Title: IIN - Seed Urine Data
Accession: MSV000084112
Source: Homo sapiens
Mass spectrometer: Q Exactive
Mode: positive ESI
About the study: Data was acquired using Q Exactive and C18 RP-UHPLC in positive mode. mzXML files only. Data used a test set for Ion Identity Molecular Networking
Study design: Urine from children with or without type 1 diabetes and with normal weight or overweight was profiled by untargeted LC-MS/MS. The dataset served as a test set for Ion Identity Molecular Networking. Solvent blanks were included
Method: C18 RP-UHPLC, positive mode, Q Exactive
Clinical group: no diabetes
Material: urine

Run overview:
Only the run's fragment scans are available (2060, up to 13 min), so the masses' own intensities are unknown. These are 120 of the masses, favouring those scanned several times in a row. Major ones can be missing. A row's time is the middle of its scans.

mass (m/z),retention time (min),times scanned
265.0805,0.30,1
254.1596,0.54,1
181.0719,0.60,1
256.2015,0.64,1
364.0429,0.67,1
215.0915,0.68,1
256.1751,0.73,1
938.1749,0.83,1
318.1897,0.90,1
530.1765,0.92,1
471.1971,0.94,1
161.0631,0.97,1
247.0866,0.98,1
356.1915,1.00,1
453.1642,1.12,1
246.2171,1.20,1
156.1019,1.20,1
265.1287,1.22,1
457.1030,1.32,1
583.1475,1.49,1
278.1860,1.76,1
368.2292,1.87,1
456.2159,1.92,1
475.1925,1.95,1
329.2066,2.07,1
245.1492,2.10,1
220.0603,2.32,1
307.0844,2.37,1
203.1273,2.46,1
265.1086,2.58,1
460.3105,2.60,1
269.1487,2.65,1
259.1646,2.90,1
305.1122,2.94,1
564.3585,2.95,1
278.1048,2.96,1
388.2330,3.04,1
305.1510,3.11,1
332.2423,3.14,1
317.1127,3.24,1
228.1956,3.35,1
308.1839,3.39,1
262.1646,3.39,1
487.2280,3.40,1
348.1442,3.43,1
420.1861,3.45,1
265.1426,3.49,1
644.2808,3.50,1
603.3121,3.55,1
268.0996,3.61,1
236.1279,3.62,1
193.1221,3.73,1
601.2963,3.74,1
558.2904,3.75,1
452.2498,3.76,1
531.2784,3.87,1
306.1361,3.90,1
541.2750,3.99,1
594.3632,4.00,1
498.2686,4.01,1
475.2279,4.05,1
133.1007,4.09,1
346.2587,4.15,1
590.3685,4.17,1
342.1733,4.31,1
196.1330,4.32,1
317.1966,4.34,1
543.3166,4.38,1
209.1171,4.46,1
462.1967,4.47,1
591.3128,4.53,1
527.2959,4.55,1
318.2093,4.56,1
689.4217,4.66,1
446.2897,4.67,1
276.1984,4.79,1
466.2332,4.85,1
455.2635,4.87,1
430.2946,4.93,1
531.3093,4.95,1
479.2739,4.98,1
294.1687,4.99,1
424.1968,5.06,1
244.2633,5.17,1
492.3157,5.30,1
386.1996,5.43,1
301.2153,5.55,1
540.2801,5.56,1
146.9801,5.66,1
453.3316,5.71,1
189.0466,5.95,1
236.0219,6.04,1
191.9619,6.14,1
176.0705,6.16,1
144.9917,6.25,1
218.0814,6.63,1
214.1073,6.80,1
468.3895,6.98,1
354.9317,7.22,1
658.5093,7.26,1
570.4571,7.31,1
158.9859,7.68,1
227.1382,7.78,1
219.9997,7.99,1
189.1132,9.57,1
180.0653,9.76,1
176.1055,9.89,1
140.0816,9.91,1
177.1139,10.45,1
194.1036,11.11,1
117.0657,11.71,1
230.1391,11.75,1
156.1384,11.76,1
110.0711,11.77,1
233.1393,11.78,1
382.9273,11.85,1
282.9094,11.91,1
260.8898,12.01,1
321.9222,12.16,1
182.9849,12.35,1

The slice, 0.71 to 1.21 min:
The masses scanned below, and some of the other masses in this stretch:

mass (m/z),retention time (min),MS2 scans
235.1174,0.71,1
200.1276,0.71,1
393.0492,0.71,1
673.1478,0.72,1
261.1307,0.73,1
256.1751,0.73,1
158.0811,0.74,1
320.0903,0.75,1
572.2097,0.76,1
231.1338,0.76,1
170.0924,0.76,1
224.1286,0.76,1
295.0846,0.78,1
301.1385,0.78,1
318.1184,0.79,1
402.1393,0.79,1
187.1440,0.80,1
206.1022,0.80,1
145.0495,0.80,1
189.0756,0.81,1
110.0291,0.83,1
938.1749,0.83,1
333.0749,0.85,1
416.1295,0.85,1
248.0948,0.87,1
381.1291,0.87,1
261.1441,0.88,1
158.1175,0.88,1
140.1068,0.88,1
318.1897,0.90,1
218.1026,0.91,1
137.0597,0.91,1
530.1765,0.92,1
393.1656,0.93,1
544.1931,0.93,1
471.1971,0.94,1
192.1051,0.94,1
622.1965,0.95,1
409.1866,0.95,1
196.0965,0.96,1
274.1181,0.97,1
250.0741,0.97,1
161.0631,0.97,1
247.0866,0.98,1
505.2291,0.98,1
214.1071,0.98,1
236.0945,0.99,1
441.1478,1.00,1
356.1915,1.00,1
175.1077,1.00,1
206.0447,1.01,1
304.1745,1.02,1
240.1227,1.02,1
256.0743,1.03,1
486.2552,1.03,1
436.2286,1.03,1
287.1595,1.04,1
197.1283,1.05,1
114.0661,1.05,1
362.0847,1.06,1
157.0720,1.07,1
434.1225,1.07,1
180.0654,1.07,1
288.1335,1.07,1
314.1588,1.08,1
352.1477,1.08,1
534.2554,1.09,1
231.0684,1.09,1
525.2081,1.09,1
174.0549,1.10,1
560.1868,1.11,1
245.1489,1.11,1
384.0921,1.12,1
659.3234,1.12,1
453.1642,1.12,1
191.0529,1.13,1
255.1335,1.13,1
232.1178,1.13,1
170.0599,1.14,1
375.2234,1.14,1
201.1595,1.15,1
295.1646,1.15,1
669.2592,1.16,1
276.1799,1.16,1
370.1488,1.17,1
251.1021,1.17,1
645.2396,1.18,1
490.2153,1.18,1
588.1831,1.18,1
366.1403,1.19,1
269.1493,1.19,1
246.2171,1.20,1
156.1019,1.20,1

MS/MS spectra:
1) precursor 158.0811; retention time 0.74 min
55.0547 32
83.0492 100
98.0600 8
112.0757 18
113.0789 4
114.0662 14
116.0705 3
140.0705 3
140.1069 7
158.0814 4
Likely formula C7H11NO3 ([M+H]+, ion C7H12NO3+). Estimated probability 0.92.
Candidates for C7H11NO3 [M+H]+, with the chance of each:
  Tiglylglycine, CC=C(C)C(=O)NCC(=O)O (0.18)
  CC(C)=CC(=O)NCC(=O)O (0.07)
  other (0.75)
Peak formulas, by exact mass:
  158.0814 C7H12NO3+ precursor
  112.0757 C6H10NO+
  98.0600 C5H8NO+
  83.0492 C5H7O+
  55.0547 C4H7+

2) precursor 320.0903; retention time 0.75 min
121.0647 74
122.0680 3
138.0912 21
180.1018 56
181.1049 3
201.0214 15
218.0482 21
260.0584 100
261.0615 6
Ranked ion formulas (unconfirmed): C11H18N3O6S+, score 0.55. The first would be C11H17N3O6S as [M+H]+. If C11H18N3O6S+: fragments: 260.0584 C10H14NO5S+, 218.0482 C8H12NO4S+, 201.0214 C8H9O4S+, 180.1018 C10H14NO2+, 138.0912 C8H12NO+, 121.0647 C8H9O+.

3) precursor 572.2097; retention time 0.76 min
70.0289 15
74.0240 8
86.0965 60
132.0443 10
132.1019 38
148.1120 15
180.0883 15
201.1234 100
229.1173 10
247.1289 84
Fragments with one fitting formula: 148.1120 C10H14N+, 132.1019 C6H14NO2+, 86.0965 C5H12N+, 74.0240 C2H4NO2+, 70.0289 C3H4NO+.

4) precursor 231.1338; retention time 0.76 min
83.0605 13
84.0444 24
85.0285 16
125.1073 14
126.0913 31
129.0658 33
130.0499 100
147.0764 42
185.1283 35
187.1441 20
Likely formula C10H18N2O4 ([M+H]+, ion C10H19N2O4+). Estimated probability 0.98. Class: Carboxylic acids and derivatives.
Candidates for C10H18N2O4 [M+H]+, with the chance of each:
  valerylglutamine, CCCCC(=O)NC(CCC(N)=O)C(=O)O (0.21)
  isovalerylglutamine, CC(C)CC(=O)NC(CCC(N)=O)C(=O)O (0.06)
  other (0.73)
Peak formulas, by exact mass:
  187.1441 C9H19N2O2+
  185.1283 C9H17N2O2+
  147.0764 C5H11N2O3+
  130.0499 C5H8NO3+
  129.0658 C5H9N2O2+
  126.0913 C7H12NO+
  125.1073 C7H13N2+
  85.0285 C4H5O2+
  84.0444 C4H6NO+
  83.0605 C4H7N2+

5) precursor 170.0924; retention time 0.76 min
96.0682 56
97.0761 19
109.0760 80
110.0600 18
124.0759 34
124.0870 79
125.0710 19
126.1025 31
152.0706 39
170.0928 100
Likely formula C7H11N3O2 ([M+H]+, ion C7H12N3O2+). Estimated probability 0.98.
Candidates for C7H11N3O2 [M+H]+, with the chance of each:
  3-methylhistidine, Cn1cncc1CC(N)C(=O)O (0.44)
  1-Methyl-L-histidine, Cn1cnc(CC(N)C(=O)O)c1 (0.11)
  other (0.45)
Peak formulas, by exact mass:
  170.0928 C7H12N3O2+ precursor
  126.1025 C6H12N3+
  125.0710 C6H9N2O+
  124.0870 C6H10N3+
  110.0600 C6H8NO+
  109.0760 C6H9N2+
  97.0761 C5H9N2+

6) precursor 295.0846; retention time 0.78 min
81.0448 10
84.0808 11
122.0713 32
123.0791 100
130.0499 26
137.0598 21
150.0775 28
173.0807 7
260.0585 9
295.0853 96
Fragments with one fitting formula: 130.0499 C5H8NO3+, 122.0713 C6H8N3+, 84.0808 C5H10N+, 81.0448 C4H5N2+.

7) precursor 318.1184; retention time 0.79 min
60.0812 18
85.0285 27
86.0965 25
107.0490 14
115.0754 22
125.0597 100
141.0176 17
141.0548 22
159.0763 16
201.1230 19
Composition C13H20NO8+; not identified further. Estimated probability 1.00. Class: Organooxygen compounds.
Peak formulas, by exact mass:
  141.0548 C7H9O3+
  141.0176 C6H5O4+
  125.0597 C7H9O2+
  115.0754 C6H11O2+
  107.0490 C7H7O+
  85.0285 C4H5O2+

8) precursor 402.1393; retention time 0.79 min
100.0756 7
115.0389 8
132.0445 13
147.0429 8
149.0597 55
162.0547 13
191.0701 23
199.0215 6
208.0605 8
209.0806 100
Likely formula C17H20O10 ([M+NH4]+, ion C17H24NO10+). Estimated probability 0.95.
Candidates for C17H20O10 [M+NH4]+, with the chance of each:
  O=C1CCC(Cc2ccc(O)c(OC3OC(C(=O)O)C(O)C(O)C3O)c2)O1 (0.18)
  O=C1CCC(Cc2ccc(OC3OC(C(=O)O)C(O)C(O)C3O)c(O)c2)O1 (0.10)
  other (0.72)
Peak formulas, by exact mass:
  209.0806 C11H13O4+
  208.0605 C10H10NO4+
  191.0701 C11H11O3+
  162.0547 C9H8NO2+
  149.0597 C9H9O2+
  115.0389 C5H7O3+

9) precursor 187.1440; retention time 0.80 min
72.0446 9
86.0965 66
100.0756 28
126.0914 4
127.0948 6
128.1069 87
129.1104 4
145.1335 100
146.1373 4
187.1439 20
Putatively N-(5-acetamidopentyl)acetamide (C9H18N2O2, [M+H]+): CC(=O)NCCCCCNC(C)=O.
Peak formulas, by exact mass:
  187.1439 C9H19N2O2+ precursor
  145.1335 C7H17N2O+
  128.1069 C7H14NO+ (piece *CCCCCNC(C)=O)
  126.0914 C7H12NO+
  86.0965 C5H12N+
  72.0446 C3H6NO+

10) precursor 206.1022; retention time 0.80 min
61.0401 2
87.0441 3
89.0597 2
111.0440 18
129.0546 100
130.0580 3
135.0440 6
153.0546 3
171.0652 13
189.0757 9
Composition C8H16NO5+; not identified further. Estimated probability 1.00.
Peak formulas, by exact mass:
  189.0757 C8H13O5+
  171.0652 C8H11O4+
  135.0440 C8H7O2+
  129.0546 C6H9O3+
  111.0440 C6H7O2+

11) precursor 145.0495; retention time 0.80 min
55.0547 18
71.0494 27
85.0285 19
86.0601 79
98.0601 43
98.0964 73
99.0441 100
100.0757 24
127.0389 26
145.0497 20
Neutral losses: H2O to 127.0389, CH2O2 to 99.0441, C2H4O2 to 85.0285, C2H2O3 to 71.0494. Fragments with one fitting formula: 127.0389 C6H7O3+, 99.0441 C5H7O2+, 85.0285 C4H5O2+, 71.0494 C4H7O+, 55.0547 C4H7+.

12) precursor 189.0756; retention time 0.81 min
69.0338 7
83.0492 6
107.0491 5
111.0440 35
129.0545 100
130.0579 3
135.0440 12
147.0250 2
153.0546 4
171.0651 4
Likely formula C8H12O5 ([M+H]+, ion C8H13O5+). Estimated probability 0.73.
Candidates for C8H12O5 [M+H]+, with the chance of each:
  2-[(2S,5R)-5-(carboxymethyl)oxolan-2-yl]acetic acid, O=C(O)CC1CCC(CC(=O)O)O1 (0.41)
  other (0.59)
Peak formulas, by exact mass:
  153.0546 C8H9O3+
  135.0440 C8H7O2+
  129.0545 C6H9O3+
  111.0440 C6H7O2+
  107.0491 C7H7O+
  83.0492 C5H7O+
  69.0338 C4H5O+

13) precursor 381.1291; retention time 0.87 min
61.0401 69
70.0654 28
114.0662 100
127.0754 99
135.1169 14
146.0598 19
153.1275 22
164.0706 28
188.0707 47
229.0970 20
Tentative composition C17H21N2O8+. This scan alone may not settle the call. Estimated probability 0.66.
Peak formulas, by exact mass:
  229.0970 C13H13N2O2+
  188.0707 C11H10NO2+
  164.0706 C9H10NO2+
  153.1275 C10H17O+
  146.0598 C9H8NO+
  135.1169 C10H15+
  127.0754 C7H11O2+
  70.0654 C4H8N+

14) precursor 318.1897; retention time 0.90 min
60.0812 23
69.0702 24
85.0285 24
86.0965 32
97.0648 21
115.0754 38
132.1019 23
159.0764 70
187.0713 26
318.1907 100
Fragments with one fitting formula: 132.1019 C6H14NO2+, 115.0754 C6H11O2+, 97.0648 C6H9O+, 86.0965 C5H12N+, 85.0285 C4H5O2+, 69.0702 C5H9+, 60.0812 C3H10N+.

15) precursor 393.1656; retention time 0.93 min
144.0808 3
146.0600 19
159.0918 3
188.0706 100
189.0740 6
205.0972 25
Ranked ion formulas (unconfirmed): C20H29N2O2S2+, score 0.65. The first would be C20H28N2O2S2 as [M+H]+. If C20H29N2O2S2+: fragment formulas: 205.0972 C11H13N2O2+, 188.0706 C11H10NO2+, 146.0600 C9H8NO+.

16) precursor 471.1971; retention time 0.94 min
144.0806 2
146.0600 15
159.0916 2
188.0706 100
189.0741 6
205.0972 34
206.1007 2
No annotation.

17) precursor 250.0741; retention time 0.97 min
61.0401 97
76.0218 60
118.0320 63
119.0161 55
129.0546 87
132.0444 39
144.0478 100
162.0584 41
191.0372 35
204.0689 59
Likely formula C9H15NO5S ([M+H]+, ion C9H16NO5S+). Estimated probability 0.97. Class: Carboxylic acids and derivatives.
Candidates for C9H15NO5S [M+H]+, with the chance of each:
  CC(=O)NC(CSCC(C)C(=O)O)C(=O)O (0.15)
  3-[(2R)-2-acetamido-2-carboxyethyl]sulfanylbutanoic acid, CC(=O)NC(CSC(C)CC(=O)O)C(=O)O (0.10)
  other (0.75)
Peak formulas, by exact mass:
  204.0689 C8H14NO3S+
  191.0372 C7H11O4S+
  162.0584 C6H12NO2S+
  144.0478 C6H10NOS+
  132.0444 C8H6NO+
  129.0546 C6H9O3+
  119.0161 C4H7O2S+
  118.0320 C4H8NOS+
  76.0218 C2H6NS+

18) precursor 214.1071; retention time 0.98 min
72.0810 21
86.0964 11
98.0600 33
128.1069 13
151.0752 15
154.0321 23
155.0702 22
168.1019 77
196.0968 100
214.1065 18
Likely formula C10H15NO4 ([M+H]+, ion C10H16NO4+). Estimated probability 0.91.
Candidates for C10H15NO4 [M+H]+, with the chance of each:
  kainic acid, C=C(C)C1CNC(C(=O)O)C1CC(=O)O (0.14)
  2-amino-4-cyclopentylidenepentanedioic acid, NC(CC(C(=O)O)=C1CCCC1)C(=O)O (0.04)
  other (0.82)
Peak formulas, by exact mass:
  214.1065 C10H16NO4+ precursor
  196.0968 C10H14NO3+
  168.1019 C9H14NO2+
  155.0702 C8H11O3+
  151.0752 C9H11O2+
  128.1069 C7H14NO+
  98.0600 C5H8NO+
  86.0964 C5H12N+
  72.0810 C4H10N+

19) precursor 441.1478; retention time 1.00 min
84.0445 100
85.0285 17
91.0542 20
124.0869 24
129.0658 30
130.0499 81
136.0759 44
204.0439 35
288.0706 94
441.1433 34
Likely formula C19H24N2O10 ([M+H]+, ion C19H25N2O10+). Estimated probability 0.96.
Candidates for C19H24N2O10 [M+H]+, with the chance of each:
  NC(=O)CCC(NC(=O)Cc1ccccc1)C(=O)OC1OC(C(=O)O)C(O)C(O)C1O (in silico) (0.10)
  other (0.90)
Peak formulas, by exact mass:
  288.0706 C11H14NO8+
  136.0759 C8H10NO+
  130.0499 C5H8NO3+
  129.0658 C5H9N2O2+
  91.0542 C7H7+
  85.0285 C4H5O2+
  84.0445 C4H6NO+

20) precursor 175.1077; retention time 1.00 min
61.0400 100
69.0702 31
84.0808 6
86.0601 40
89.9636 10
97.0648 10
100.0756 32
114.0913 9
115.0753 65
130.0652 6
Likely formula C7H14N2O3 ([M+H]+, ion C7H15N2O3+). Estimated probability 0.96.
Peak formulas, by exact mass:
  115.0753 C6H11O2+
  114.0913 C6H12NO+
  100.0756 C5H10NO+
  97.0648 C6H9O+
  86.0601 C4H8NO+
  84.0808 C5H10N+
  69.0702 C5H9+

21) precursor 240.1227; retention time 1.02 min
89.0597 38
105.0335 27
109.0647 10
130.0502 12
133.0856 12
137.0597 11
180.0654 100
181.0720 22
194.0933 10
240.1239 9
Likely formula C12H17NO4 ([M+H]+, ion C12H18NO4+). Estimated probability 0.84.
Peak formulas, by exact mass:
  240.1239 C12H18NO4+ precursor
  180.0654 C9H10NO3+
  137.0597 C8H9O2+
  133.0856 C6H13O3+
  130.0502 C5H8NO3+
  109.0647 C7H9O+
  105.0335 C7H5O+
  89.0597 C4H9O2+

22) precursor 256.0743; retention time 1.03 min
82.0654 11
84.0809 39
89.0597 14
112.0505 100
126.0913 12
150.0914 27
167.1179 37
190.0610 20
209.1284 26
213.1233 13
Fragments with one fitting formula: 150.0914 C9H12NO+, 126.0913 C7H12NO+, 112.0505 C4H6N3O+, 89.0597 C4H9O2+, 84.0809 C5H10N+, 82.0654 C5H8N+.

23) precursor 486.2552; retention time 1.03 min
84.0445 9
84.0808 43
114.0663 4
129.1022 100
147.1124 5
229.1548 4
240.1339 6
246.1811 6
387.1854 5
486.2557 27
Composition C21H36N5O8+; not identified further. Estimated probability 0.91.
Peak formulas, by exact mass:
  486.2557 C21H36N5O8+ precursor
  246.1811 C11H24N3O3+
  240.1339 C11H18N3O3+
  147.1124 C6H15N2O2+
  129.1022 C6H13N2O+
  84.0808 C5H10N+
  84.0445 C4H6NO+

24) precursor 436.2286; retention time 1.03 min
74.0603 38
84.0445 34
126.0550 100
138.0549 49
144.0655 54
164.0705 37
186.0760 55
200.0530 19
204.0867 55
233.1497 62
Likely formula C18H33N3O9 ([M+H]+, ion C18H34N3O9+). Estimated probability 0.98.
Candidates for C18H33N3O9 [M+H]+, with the chance of each:
  CC(=O)NC1C(OC(C)C(N)C(=O)NC(CC(C)C)C(=O)O)OC(CO)C(O)C1O (in silico) (0.10)
  CCC(C)C(NC(=O)C(N)C(C)OC1OC(CO)C(O)C(O)C1NC(C)=O)C(=O)O (in silico) (0.06)
  other (0.84)
Peak formulas, by exact mass:
  233.1497 C10H21N2O4+
  204.0867 C8H14NO5+
  186.0760 C8H12NO4+
  164.0705 C9H10NO2+
  144.0655 C6H10NO3+
  138.0549 C7H8NO2+
  126.0550 C6H8NO2+
  84.0445 C4H6NO+
  74.0603 C3H8NO+

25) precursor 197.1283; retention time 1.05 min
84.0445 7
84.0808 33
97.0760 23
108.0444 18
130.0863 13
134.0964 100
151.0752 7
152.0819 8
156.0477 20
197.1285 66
Tentative composition C10H17N2O2+. Estimated probability 0.90.
Peak formulas, by exact mass:
  197.1285 C10H17N2O2+ precursor
  151.0752 C9H11O2+
  134.0964 C9H12N+
  130.0863 C6H12NO2+
  108.0444 C6H6NO+
  97.0760 C5H9N2+
  84.0808 C5H10N+
  84.0445 C4H6NO+

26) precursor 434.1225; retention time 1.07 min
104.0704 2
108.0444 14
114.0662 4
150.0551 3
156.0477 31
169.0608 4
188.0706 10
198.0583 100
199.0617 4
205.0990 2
Tentative composition C16H24N3O9S+. Estimated probability 0.57.
Peak formulas, by exact mass:
  198.0583 C9H12NO2S+
  188.0706 C11H10NO2+
  169.0608 C7H9N2O3+
  156.0477 C7H10NOS+
  108.0444 C6H6NO+

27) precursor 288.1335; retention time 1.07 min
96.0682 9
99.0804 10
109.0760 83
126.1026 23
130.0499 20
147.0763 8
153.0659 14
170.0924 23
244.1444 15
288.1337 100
Composition C15H18N3O3+; not identified further. Estimated probability 1.00. Class: Carboxylic acids and derivatives.
Peak formulas, by exact mass:
  288.1337 C15H18N3O3+ precursor
  244.1444 C14H18N3O+
  170.0924 C7H12N3O2+
  153.0659 C7H9N2O2+
  147.0763 C5H11N2O3+
  130.0499 C5H8NO3+
  126.1026 C6H12N3+
  109.0760 C6H9N2+
  99.0804 C6H11O+

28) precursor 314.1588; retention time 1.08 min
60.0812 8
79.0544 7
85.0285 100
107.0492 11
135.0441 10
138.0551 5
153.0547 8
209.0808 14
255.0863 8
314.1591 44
Composition C15H24NO6+; not identified further. Estimated probability 1.00. Class: Fatty Acyls.
Peak formulas, by exact mass:
  314.1591 C15H24NO6+ precursor
  255.0863 C12H15O6+
  209.0808 C11H13O4+
  153.0547 C8H9O3+
  138.0551 C7H8NO2+
  135.0441 C8H7O2+
  107.0492 C7H7O+
  85.0285 C4H5O2+
  79.0544 C6H7+
  60.0812 C3H10N+

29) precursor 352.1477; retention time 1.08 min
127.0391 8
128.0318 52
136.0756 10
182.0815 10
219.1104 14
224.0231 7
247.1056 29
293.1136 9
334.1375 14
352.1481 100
Likely formula C14H23N3O6 ([M+Na]+, ion C14H23N3NaO6+). Estimated probability 0.91.
Peak formulas, by exact mass:
  352.1481 C14H23N3NaO6+ precursor
  334.1375 C14H21N3NaO5+
  293.1136 C14H17N2O5+
  247.1056 C11H16N2NaO3+
  219.1104 C10H16N2NaO2+
  182.0815 C9H12NO3+
  136.0756 C8H10NO+
  128.0318 C3H7NNaO3+
  127.0391 C6H7O3+

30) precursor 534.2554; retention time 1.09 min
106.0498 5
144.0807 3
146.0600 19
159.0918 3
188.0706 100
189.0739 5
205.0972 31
Composition C25H36N5O8+; not identified further. Estimated probability 0.90.
Peak formulas, by exact mass:
  205.0972 C11H13N2O2+
  188.0706 C11H10NO2+
  146.0600 C9H8NO+
  106.0498 C3H8NO3+

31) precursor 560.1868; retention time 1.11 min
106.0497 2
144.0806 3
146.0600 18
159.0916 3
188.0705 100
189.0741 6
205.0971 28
Ranked ion formulas (unconfirmed): C26H30N3O11+, score 0.30.

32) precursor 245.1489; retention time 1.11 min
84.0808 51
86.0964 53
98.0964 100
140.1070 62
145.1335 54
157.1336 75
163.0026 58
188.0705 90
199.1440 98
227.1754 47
Likely formula C11H20N2O4 ([M+H]+, ion C11H21N2O4+). Estimated probability 0.72.
Peak formulas, by exact mass:
  199.1440 C10H19N2O2+
  157.1336 C8H17N2O+
  145.1335 C7H17N2O+
  140.1070 C8H14NO+
  98.0964 C6H12N+
  86.0964 C5H12N+
  84.0808 C5H10N+

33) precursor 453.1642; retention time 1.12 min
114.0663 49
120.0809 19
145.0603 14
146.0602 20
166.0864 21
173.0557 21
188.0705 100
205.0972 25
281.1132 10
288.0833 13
Ranked ion formulas (unconfirmed): C16H29N4O9S+, score 0.11. Fragments with one fitting formula: 173.0557 C6H9N2O4+, 145.0603 C5H9N2O3+, 120.0809 C8H10N+, 114.0663 C4H8N3O+.

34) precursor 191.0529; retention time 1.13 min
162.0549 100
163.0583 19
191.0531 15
Likely Kynurenic acid, O=C(O)c1cc(=O)c2ccccc2[nH]1 (C10H7NO3, [M+H]+). The selected precursor is its M+1 isotope peak. Estimated probability 0.72.

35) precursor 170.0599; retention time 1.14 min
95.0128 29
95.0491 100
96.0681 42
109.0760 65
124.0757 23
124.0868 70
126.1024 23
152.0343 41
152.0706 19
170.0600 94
Tentative composition C11H8NO+. May be an in-source fragment. Some main peaks are unassigned, so the spectrum may be mixed.

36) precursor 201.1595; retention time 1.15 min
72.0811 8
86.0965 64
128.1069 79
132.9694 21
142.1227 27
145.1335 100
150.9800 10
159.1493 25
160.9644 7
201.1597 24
Level 3: C10H20N2O2 | [M+H]+ | N(CCCCCNC(=O)CC)C(C)=O or isomer.
Peak formulas, by exact mass:
  201.1597 C10H21N2O2+ precursor
  159.1493 C8H19N2O+
  145.1335 C7H17N2O+
  142.1227 C8H16NO+
  128.1069 C7H14NO+
  86.0965 C5H12N+
  72.0811 C4H10N+

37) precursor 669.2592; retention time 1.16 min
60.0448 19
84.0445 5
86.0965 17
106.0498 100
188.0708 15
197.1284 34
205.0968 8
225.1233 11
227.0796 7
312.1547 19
Fragments with one fitting formula: 106.0498 C3H8NO3+, 86.0965 C5H12N+, 84.0445 C4H6NO+, 60.0448 C2H6NO+.

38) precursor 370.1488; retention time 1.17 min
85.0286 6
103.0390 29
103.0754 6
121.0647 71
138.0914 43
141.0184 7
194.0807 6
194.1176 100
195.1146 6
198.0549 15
Likely formula C17H23NO8 ([M+H]+, ion C17H24NO8+). Estimated probability 0.96. Class: Organooxygen compounds.
Candidates for C17H23NO8 [M+H]+, with the chance of each:
  CCC(=O)NCCc1ccc(OC2OC(C(=O)O)C(O)C(O)C2O)cc1 (in silico) (0.22)
  other (0.78)
Peak formulas, by exact mass:
  198.0549 C12H8NO2+
  194.1176 C11H16NO2+
  194.0807 C10H12NO3+
  141.0184 C6H5O4+
  138.0914 C8H12NO+
  121.0647 C8H9O+
  103.0754 C5H11O2+
  103.0390 C4H7O3+
  85.0286 C4H5O2+

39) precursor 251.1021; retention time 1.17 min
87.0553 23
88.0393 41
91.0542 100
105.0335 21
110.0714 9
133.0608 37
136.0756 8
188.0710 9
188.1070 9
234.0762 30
[M+H]+ of C12H14N2O4; best candidate, uncertain: 4-amino-4-oxo-2-[(2-phenylacetyl)amino]butanoic acid, NC(=O)CC(NC(=O)Cc1ccccc1)C(=O)O. Estimated probability 0.62. Class: Carboxylic acids and derivatives.
Candidates for C12H14N2O4 [M+H]+, with the chance of each:
  4-amino-4-oxo-2-[(2-phenylacetyl)amino]butanoic acid, NC(=O)CC(NC(=O)Cc1ccccc1)C(=O)O (0.62)
  other (0.38)
Peak formulas, by exact mass:
  234.0762 C12H12NO4+
  188.0710 C11H10NO2+
  136.0756 C8H10NO+
  133.0608 C4H9N2O3+
  105.0335 C7H5O+
  91.0542 C7H7+
  88.0393 C3H6NO2+
  87.0553 C3H7N2O+

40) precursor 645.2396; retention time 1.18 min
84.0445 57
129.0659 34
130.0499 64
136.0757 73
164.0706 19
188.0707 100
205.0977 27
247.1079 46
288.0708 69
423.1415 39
Tentative composition C30H37N4O12+. Estimated probability 0.70.
Peak formulas, by exact mass:
  288.0708 C11H14NO8+
  247.1079 C13H15N2O3+
  205.0977 C11H13N2O2+
  188.0707 C11H10NO2+
  164.0706 C9H10NO2+
  136.0757 C8H10NO+
  130.0499 C5H8NO3+
  129.0659 C5H9N2O2+
  84.0445 C4H6NO+

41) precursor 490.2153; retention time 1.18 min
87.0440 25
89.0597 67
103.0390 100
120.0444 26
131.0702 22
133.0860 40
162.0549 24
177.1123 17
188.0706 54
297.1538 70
Fragments with one fitting formula: 133.0860 C6H13O3+, 131.0702 C6H11O3+, 103.0390 C4H7O3+, 89.0597 C4H9O2+, 87.0440 C4H7O2+.

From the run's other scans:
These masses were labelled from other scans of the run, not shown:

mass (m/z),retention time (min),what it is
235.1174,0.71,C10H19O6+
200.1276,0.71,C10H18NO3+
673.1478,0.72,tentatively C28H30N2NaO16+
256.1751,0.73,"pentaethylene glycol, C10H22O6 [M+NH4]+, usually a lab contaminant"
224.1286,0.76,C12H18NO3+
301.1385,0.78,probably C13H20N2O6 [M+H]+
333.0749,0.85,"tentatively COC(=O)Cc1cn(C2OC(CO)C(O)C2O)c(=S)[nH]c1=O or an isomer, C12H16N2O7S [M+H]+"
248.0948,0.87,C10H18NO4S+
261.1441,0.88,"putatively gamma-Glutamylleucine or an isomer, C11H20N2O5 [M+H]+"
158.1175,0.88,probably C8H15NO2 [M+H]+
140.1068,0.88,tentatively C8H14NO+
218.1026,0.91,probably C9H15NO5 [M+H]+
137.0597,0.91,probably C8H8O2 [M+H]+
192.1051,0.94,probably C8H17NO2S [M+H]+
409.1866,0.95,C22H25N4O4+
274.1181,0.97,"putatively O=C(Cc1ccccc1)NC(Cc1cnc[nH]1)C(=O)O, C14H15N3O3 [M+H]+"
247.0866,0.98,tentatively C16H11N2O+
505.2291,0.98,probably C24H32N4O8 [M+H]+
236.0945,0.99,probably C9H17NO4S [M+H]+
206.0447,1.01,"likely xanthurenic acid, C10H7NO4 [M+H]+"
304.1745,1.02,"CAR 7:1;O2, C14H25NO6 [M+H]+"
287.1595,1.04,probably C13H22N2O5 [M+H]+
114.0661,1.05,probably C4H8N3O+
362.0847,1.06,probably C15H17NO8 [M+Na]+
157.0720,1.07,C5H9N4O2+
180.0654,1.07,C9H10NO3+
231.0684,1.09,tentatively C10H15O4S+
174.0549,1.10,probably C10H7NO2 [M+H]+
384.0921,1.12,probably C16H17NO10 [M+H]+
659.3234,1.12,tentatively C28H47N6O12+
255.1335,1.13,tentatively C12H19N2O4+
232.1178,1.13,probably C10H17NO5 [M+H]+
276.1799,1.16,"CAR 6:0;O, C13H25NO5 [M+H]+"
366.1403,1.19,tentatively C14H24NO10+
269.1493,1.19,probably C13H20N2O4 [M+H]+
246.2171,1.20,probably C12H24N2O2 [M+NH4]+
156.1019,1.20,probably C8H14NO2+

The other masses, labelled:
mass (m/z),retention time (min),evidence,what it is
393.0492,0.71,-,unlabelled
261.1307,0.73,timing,"probably [M+Na]+ of the molecule that gives 256.1751 (pentaethylene glycol), usually a lab contaminant"
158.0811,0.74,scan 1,probably C7H11NO3 [M+H]+
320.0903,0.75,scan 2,unlabelled
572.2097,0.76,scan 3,unlabelled
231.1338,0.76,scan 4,probably C10H18N2O4 [M+H]+
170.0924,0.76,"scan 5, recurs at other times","probably C7H11N3O2 [M+H]+ (perhaps background, or a peak's tail)"
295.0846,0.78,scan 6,unlabelled
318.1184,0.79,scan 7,C13H20NO8+
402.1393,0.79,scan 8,probably C17H20O10 [M+NH4]+
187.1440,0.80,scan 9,"putatively N-(5-acetamidopentyl)acetamide, C9H18N2O2 [M+H]+"
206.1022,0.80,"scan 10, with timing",probably [M+NH4]+ of the molecule that gives 189.0756 (C8H12O5)
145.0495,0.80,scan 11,unlabelled
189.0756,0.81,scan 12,probably C8H12O5 [M+H]+
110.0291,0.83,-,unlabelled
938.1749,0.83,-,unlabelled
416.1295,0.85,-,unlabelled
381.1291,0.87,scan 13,tentatively C17H21N2O8+
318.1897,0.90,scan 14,unlabelled
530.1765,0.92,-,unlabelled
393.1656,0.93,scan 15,unlabelled
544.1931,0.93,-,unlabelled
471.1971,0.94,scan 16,unlabelled
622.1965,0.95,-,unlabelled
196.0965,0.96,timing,probably [M+H-H2O]+ of the molecule that gives 214.1071 (C10H15NO4)
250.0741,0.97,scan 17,probably C9H15NO5S [M+H]+
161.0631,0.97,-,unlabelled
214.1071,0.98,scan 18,probably C10H15NO4 [M+H]+
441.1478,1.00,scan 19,probably C19H24N2O10 [M+H]+
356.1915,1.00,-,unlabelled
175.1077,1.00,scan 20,probably C7H14N2O3 [M+H]+
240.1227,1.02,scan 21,probably C12H17NO4 [M+H]+
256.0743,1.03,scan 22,unlabelled
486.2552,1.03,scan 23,C21H36N5O8+
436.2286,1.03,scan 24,probably C18H33N3O9 [M+H]+
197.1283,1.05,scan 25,tentatively C10H17N2O2+
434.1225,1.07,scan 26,tentatively C16H24N3O9S+
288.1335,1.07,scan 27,C15H18N3O3+
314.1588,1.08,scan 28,C15H24NO6+
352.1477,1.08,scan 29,probably C14H23N3O6 [M+Na]+
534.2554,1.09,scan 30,C25H36N5O8+
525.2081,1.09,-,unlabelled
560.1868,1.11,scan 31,unlabelled
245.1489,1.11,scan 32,probably C11H20N2O4 [M+H]+
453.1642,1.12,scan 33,unlabelled
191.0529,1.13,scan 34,perhaps an isotope peak of C10H8NO3+
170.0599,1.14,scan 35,tentatively C11H8NO+ (the spectrum may be mixed)
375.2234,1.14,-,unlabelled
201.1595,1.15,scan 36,"tentatively CCC(=O)NCCCCCNC(C)=O or an isomer, C10H20N2O2 [M+H]+"
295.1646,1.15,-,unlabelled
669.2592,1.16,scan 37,unlabelled
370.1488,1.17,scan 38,probably C17H23NO8 [M+H]+
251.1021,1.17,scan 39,"tentatively 4-amino-4-oxo-2-[(2-phenylacetyl)amino]butanoic acid, C12H14N2O4 [M+H]+"
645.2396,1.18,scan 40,tentatively C30H37N4O12+
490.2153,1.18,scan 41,unlabelled
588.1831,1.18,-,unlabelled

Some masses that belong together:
- At 0.73 min, 2 masses probably come from one molecule, pentaethylene glycol (C10H22O6), usually a lab contaminant: 256.1751 [M+NH4]+ and 261.1307 [M+Na]+.
- At 0.81 min, 2 masses probably come from one molecule, C8H12O5: 189.0756 [M+H]+ and 206.1022 [M+NH4]+.
- At 0.98 min, 2 masses probably come from one molecule, C10H15NO4: 214.1071 [M+H]+ and 196.0965 [M+H-H2O]+.